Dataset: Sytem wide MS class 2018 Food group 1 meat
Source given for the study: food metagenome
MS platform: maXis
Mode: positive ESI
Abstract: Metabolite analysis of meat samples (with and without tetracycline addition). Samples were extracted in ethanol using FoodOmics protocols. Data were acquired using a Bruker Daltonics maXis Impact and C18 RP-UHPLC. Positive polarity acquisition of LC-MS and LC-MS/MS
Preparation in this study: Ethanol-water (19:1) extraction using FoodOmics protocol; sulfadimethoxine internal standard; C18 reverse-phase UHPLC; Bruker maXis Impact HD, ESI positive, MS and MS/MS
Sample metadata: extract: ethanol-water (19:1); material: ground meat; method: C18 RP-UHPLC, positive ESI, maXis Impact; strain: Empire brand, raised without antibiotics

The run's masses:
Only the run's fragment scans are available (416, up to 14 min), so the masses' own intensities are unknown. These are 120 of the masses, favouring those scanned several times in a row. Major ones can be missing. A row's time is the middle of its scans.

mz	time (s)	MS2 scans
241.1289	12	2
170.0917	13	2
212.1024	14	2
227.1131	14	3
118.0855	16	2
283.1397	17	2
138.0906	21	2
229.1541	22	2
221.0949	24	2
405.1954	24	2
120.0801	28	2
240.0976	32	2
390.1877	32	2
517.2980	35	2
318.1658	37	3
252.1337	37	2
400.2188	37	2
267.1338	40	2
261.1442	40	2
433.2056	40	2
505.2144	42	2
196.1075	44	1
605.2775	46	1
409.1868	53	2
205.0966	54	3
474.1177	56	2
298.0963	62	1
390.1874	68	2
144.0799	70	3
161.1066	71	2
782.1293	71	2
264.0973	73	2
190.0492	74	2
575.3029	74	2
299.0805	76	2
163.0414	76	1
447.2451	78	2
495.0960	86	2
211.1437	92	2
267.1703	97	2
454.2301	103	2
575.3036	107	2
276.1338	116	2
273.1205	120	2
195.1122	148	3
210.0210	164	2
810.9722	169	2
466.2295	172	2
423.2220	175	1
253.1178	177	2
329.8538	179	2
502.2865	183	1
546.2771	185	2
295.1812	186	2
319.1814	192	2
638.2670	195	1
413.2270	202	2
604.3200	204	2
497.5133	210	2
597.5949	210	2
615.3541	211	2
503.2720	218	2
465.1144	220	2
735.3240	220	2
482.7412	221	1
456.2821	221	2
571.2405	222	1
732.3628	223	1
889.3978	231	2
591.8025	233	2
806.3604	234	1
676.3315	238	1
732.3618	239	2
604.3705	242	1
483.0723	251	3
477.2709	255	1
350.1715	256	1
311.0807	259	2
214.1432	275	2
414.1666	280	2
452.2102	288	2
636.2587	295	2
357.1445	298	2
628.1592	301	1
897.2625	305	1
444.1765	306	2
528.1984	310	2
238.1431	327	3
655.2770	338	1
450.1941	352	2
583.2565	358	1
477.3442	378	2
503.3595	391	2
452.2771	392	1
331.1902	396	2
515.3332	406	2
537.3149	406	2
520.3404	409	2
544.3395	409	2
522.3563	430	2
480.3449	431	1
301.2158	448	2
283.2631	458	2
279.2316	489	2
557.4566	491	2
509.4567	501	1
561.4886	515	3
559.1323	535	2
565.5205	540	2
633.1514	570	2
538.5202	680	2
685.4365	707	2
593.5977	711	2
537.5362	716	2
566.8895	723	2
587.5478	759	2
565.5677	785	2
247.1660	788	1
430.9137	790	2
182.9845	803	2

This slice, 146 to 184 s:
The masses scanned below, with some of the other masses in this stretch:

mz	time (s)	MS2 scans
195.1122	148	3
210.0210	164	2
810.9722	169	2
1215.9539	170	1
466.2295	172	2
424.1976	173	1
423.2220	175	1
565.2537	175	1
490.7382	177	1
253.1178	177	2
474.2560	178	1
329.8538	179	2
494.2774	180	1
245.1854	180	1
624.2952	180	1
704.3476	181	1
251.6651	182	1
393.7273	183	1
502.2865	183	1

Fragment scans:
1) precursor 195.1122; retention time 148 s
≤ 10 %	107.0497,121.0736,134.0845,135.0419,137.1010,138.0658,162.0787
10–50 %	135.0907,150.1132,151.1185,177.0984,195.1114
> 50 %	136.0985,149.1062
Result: Likely formula C10H14N2O2 ([M+H]+, ion C10H15N2O2+). Likely class: Diazines.
Annotated peaks: 107.0497: C7H7O+ | 135.0419: C8H7O2+ | 135.0907: C8H11N2+ | 149.1062: C9H13N2+ | 195.1114: C10H15N2O2+ (precursor)

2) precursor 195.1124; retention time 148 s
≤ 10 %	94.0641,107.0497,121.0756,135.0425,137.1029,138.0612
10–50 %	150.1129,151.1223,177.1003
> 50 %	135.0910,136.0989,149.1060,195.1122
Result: Likely formula C10H14N2O2 ([M+H]+, ion C10H15N2O2+). Likely class: Diazines.
Annotated peaks: 94.0641: C6H8N+ | 107.0497: C7H7O+ | 121.0756: C7H9N2+ | 135.0425: C8H7O2+ | 135.0910: C8H11N2+ | 149.1060: C9H13N2+ | 151.1223: C9H15N2+ | 177.1003: C10H13N2O+ | 195.1122: C10H15N2O2+ (precursor)

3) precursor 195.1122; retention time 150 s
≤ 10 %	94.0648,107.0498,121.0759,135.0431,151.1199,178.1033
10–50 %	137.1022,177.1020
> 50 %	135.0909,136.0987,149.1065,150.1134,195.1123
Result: Likely formula C10H14N2O2 ([M+H]+, ion C10H15N2O2+). Likely class: Diazines.
Annotated peaks: 94.0648: C6H8N+ | 107.0498: C7H7O+ | 121.0759: C7H9N2+ | 135.0431: C8H7O2+ | 135.0909: C8H11N2+ | 149.1065: C9H13N2+ | 177.1020: C10H13N2O+ | 195.1123: C10H15N2O2+ (precursor)

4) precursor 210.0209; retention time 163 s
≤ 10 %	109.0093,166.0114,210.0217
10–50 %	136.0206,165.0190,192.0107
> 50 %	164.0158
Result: Likely formula C9H7NO3S ([M+H]+, ion C9H8NO3S+).
Candidates for C9H7NO3S [M+H]+, with the chance of each: 0.17 2-(2-oxo-1,3-benzothiazol-3-yl)acetic acid, O=C(O)Cn1c(=O)sc2ccccc21 | 0.09 2-(2-thiophen-2-yl-1,3-oxazol-4-yl)acetic acid, O=C(O)Cc1coc(-c2cccs2)n1 | 0.74 none of these
Annotated peaks: 109.0093: C6H5S+ | 136.0206: C7H6NS+ | 164.0158: C8H6NOS+ | 192.0107: C9H6NO2S+ | 210.0217: C9H8NO3S+ (precursor)

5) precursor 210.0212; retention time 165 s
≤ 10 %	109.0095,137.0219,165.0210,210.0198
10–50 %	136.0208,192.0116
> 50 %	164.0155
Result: Likely formula C9H7NO3S ([M+H]+, ion C9H8NO3S+).
Candidates for C9H7NO3S [M+H]+, with the chance of each: 0.17 2-(2-oxo-1,3-benzothiazol-3-yl)acetic acid, O=C(O)Cn1c(=O)sc2ccccc21 | 0.09 2-(2-thiophen-2-yl-1,3-oxazol-4-yl)acetic acid, O=C(O)Cc1coc(-c2cccs2)n1 | 0.74 none of these
Annotated peaks: 109.0095: C6H5S+ | 136.0208: C7H6NS+ | 164.0155: C8H6NOS+ | 192.0116: C9H6NO2S+ | 210.0198: C9H8NO3S+ (precursor)

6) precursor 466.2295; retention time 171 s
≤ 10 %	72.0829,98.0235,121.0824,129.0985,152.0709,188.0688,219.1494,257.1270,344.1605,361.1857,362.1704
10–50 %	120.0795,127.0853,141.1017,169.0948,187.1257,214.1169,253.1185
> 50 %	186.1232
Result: Likely formula C21H31N5O7 ([M+H]+, ion C21H32N5O7+). Likely class: Polypeptides.
Candidates for C21H31N5O7 [M+H]+, with the chance of each: 0.21 CC(C)C(NC(=O)C(N)CC(N)=O)C(=O)NC(Cc1ccccc1)C(=O)NC(CO)C(=O)O (in silico) | 0.79 none of these
Annotated peaks: 98.0235: C4H4NO2+ | 120.0795: C8H10N+ | 127.0853: C6H11N2O+ | 141.1017: C7H13N2O+ | 186.1232: C8H16N3O2+ | 214.1169: C9H16N3O3+ | 219.1494: C13H19N2O+

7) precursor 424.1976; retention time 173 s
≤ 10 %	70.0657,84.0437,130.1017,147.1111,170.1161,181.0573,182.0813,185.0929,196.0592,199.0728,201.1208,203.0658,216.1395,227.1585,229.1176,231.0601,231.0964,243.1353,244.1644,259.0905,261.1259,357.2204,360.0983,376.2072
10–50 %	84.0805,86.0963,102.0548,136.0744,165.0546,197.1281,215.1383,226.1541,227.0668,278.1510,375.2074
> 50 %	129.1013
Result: Low-mass fragments fit 102.0548 C4H8NO2+, 86.0963 C5H12N+, 84.0805 C5H10N+, 70.0657 C4H8N+. Often a marker: 86.0963 (leucine or isoleucine immonium), 84.0805 (lysine or pipecolate immonium); isomers are possible. Formula: undetermined. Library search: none.

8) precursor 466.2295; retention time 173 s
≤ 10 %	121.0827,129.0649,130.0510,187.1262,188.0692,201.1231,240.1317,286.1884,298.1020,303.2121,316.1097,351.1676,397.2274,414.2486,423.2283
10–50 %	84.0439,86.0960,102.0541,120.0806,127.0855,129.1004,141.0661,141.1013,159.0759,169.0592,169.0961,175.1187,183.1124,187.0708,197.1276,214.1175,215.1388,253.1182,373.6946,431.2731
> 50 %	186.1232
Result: Likely formula C21H31N5O7 ([M+H]+, ion C21H32N5O7+). A better scan would help confirm this.
Candidates for C21H31N5O7 [M+H]+, with the chance of each: 0.19 CC(C)C(NC(=O)C(N)CC(N)=O)C(=O)NC(Cc1ccccc1)C(=O)NC(CO)C(=O)O (in silico) | 0.81 none of these
Annotated peaks: 84.0439: C4H6NO+ | 86.0960: C5H12N+ | 102.0541: C4H8NO2+ | 120.0806: C8H10N+ | 127.0855: C6H11N2O+ | 129.0649: C5H9N2O2+ | 141.0661: C6H9N2O2+ | 141.1013: C7H13N2O+ | 159.0759: C6H11N2O3+ | 169.0592: C7H9N2O3+ | 169.0961: C8H13N2O2+ | 175.1187: C6H15N4O2+ | 183.1124: C9H15N2O2+ | 186.1232: C8H16N3O2+ | 187.0708: C7H11N2O4+ | 188.0692: C11H10NO2+ | 197.1276: C10H17N2O2+ | 201.1231: C9H17N2O3+ | 214.1175: C9H16N3O3+ | 215.1388: C10H19N2O3+ | 240.1317: C11H18N3O3+ | 253.1182: C12H17N2O4+ | 298.1020: C12H16N3O6+ | 316.1097: C12H18N3O7+

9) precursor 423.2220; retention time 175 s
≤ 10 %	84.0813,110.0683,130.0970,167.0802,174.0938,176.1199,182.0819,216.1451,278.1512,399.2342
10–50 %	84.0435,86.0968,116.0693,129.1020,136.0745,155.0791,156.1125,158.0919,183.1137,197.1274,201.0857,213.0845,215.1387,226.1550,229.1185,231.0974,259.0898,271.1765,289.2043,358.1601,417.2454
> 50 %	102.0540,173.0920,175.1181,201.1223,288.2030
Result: Tentative composition C20H31N4O6+. The call may need more than this one scan.
Annotated peaks: 84.0435: C4H6NO+ | 84.0813: C5H10N+ | 86.0968: C5H12N+ | 102.0540: C4H8NO2+ | 116.0693: C5H10NO2+ | 129.1020: C6H13N2O+ | 130.0970: C5H12N3O+ | 136.0745: C8H10NO+ | 155.0791: C7H11N2O2+ | 156.1125: C7H14N3O+ | 158.0919: C6H12N3O2+ | 167.0802: C8H11N2O2+ | 173.0920: C7H13N2O3+ | 175.1181: C6H15N4O2+ | 182.0819: C9H12NO3+ | 183.1137: C9H15N2O2+ | 197.1274: C10H17N2O2+ | 201.0857: C8H13N2O4+ | 201.1223: C9H17N2O3+ | 213.0845: C9H13N2O4+ | 215.1387: C10H19N2O3+ | 226.1550: C11H20N3O2+ | 229.1185: C10H17N2O4+ | 231.0974: C9H15N2O5+ | 259.0898: C10H15N2O6+

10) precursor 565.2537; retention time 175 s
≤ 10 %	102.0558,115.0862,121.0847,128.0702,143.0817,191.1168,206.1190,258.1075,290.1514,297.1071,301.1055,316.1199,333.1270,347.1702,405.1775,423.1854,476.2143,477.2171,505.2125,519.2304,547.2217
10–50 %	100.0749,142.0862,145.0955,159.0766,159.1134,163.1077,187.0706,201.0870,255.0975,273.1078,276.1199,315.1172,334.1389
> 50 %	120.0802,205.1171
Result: Low-mass fragments fit 115.0862 C5H11N2O+. Formula candidates: C31H37N2O8+, score 0.10. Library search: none.

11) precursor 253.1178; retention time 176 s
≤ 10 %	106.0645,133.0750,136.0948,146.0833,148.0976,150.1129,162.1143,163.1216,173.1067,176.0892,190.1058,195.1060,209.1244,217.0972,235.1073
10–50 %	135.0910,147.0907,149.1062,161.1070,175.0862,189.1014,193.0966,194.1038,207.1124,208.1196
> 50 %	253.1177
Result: Composition C12H17N2O4+; not identified further.
Annotated peaks: 106.0645: C7H8N+ | 135.0910: C8H11N2+ | 147.0907: C9H11N2+ | 148.0976: C6H14NO3+ | 149.1062: C9H13N2+ | 161.1070: C10H13N2+ | 163.1216: C10H15N2+ | 173.1067: C11H13N2+ | 175.0862: C10H11N2O+ | 189.1014: C11H13N2O+ | 193.0966: C10H13N2O2+ | 207.1124: C11H15N2O2+ | 217.0972: C12H13N2O2+ | 235.1073: C12H15N2O3+ | 253.1177: C12H17N2O4+ (precursor)

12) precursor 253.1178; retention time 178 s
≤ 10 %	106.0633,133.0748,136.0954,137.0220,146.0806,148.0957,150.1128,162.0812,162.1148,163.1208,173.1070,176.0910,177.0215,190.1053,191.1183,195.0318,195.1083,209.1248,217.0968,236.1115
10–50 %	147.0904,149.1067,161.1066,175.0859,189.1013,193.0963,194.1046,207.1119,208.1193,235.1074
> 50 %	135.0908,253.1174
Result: Composition C12H17N2O4+; not identified further.
Annotated peaks: 135.0908: C8H11N2+ | 137.0220: C7H5O3+ | 147.0904: C9H11N2+ | 149.1067: C9H13N2+ | 161.1066: C10H13N2+ | 173.1070: C11H13N2+ | 175.0859: C10H11N2O+ | 189.1013: C11H13N2O+ | 193.0963: C10H13N2O2+ | 207.1119: C11H15N2O2+ | 217.0968: C12H13N2O2+ | 235.1074: C12H15N2O3+ | 253.1174: C12H17N2O4+ (precursor)

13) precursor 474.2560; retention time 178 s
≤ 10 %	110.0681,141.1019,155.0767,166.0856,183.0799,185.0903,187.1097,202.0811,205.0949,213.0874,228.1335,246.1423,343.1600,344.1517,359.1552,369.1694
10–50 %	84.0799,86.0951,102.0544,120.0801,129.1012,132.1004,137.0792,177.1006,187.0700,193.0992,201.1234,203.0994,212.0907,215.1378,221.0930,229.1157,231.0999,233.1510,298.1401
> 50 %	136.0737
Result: Low-mass fragments fit 102.0544 C4H8NO2+, 86.0951 C5H12N+, 84.0799 C5H10N+. Often a marker: 86.0951 (leucine or isoleucine immonium), 84.0799 (lysine or pipecolate immonium); isomers are possible. Formula: undetermined. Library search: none.

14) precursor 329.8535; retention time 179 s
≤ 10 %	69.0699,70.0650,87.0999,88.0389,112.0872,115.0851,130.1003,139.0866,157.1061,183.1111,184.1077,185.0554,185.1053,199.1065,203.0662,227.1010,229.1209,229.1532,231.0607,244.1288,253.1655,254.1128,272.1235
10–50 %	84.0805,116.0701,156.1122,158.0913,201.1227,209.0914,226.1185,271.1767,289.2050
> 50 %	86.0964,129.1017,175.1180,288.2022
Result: Low-mass fragments fit 116.0701 C5H10NO2+, 115.0851 C5H11N2O+, 86.0964 C5H12N+, 84.0805 C5H10N+, 70.0650 C4H8N+. Often a marker: 86.0964 (leucine or isoleucine immonium), 84.0805 (lysine or pipecolate immonium); isomers are possible. Formula: undetermined. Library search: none.

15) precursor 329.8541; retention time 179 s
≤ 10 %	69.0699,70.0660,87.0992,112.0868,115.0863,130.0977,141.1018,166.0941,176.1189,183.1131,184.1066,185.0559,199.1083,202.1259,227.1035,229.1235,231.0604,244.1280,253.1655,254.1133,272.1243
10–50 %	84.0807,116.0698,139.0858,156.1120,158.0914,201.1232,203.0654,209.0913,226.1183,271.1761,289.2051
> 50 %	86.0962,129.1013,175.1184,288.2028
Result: Low-mass fragments fit 116.0698 C5H10NO2+, 115.0863 C5H11N2O+, 86.0962 C5H12N+, 84.0807 C5H10N+, 70.0660 C4H8N+. Often a marker: 86.0962 (leucine or isoleucine immonium), 84.0807 (lysine or pipecolate immonium); isomers are possible. Formula: undetermined. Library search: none.

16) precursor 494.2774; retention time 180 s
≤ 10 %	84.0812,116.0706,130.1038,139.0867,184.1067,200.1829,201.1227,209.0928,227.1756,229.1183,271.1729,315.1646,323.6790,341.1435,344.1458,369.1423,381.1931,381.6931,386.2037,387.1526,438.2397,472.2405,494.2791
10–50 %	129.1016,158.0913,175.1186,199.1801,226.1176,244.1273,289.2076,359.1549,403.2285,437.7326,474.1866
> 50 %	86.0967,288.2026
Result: Low-mass fragments fit 116.0706 C5H10NO2+, 86.0967 C5H12N+, 84.0812 C5H10N+. Often a marker: 86.0967 (leucine or isoleucine immonium); isomers are possible. Formula: undetermined. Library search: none.

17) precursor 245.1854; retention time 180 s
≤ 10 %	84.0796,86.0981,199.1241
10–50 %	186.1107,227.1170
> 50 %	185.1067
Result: Tentative composition C12H25N2O3+. Much of the strong signal is not assigned to this ion.

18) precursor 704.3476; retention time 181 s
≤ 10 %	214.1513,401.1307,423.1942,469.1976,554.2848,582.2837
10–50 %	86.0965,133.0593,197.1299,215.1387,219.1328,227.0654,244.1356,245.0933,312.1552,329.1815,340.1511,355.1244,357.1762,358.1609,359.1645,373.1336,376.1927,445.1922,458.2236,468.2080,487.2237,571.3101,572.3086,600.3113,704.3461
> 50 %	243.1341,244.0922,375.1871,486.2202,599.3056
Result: Likely formula C29H49N7O13 ([M+H]+, ion C29H50N7O13+). Likely class: Carboxylic acids and derivatives.
Annotated peaks: 86.0965: C5H12N+ | 133.0593: C4H9N2O3+ | 197.1299: C15H17+ | 215.1387: C10H19N2O3+ | 704.3461: C29H50N7O13+ (precursor)

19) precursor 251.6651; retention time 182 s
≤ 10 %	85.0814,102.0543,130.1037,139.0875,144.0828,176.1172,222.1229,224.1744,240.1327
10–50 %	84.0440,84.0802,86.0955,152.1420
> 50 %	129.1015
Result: Formula: undetermined. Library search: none.

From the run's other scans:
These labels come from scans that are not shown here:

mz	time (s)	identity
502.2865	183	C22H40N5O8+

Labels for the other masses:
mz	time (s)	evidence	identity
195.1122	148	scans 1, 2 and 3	probably C10H14N2O2 [M+H]+
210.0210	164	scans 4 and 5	probably C9H7NO3S [M+H]+
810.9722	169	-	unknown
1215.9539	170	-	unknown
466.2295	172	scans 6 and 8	probably C21H31N5O7 [M+H]+
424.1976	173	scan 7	unknown
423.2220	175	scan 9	tentatively C20H31N4O6+
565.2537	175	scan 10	unknown
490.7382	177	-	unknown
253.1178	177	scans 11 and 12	C12H17N2O4+
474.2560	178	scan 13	unknown
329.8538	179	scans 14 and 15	unknown
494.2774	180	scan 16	unknown
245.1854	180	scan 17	tentatively C12H25N2O3+ (the spectrum may be mixed)
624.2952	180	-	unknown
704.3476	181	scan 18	probably C29H49N7O13 [M+H]+
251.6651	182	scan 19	unknown
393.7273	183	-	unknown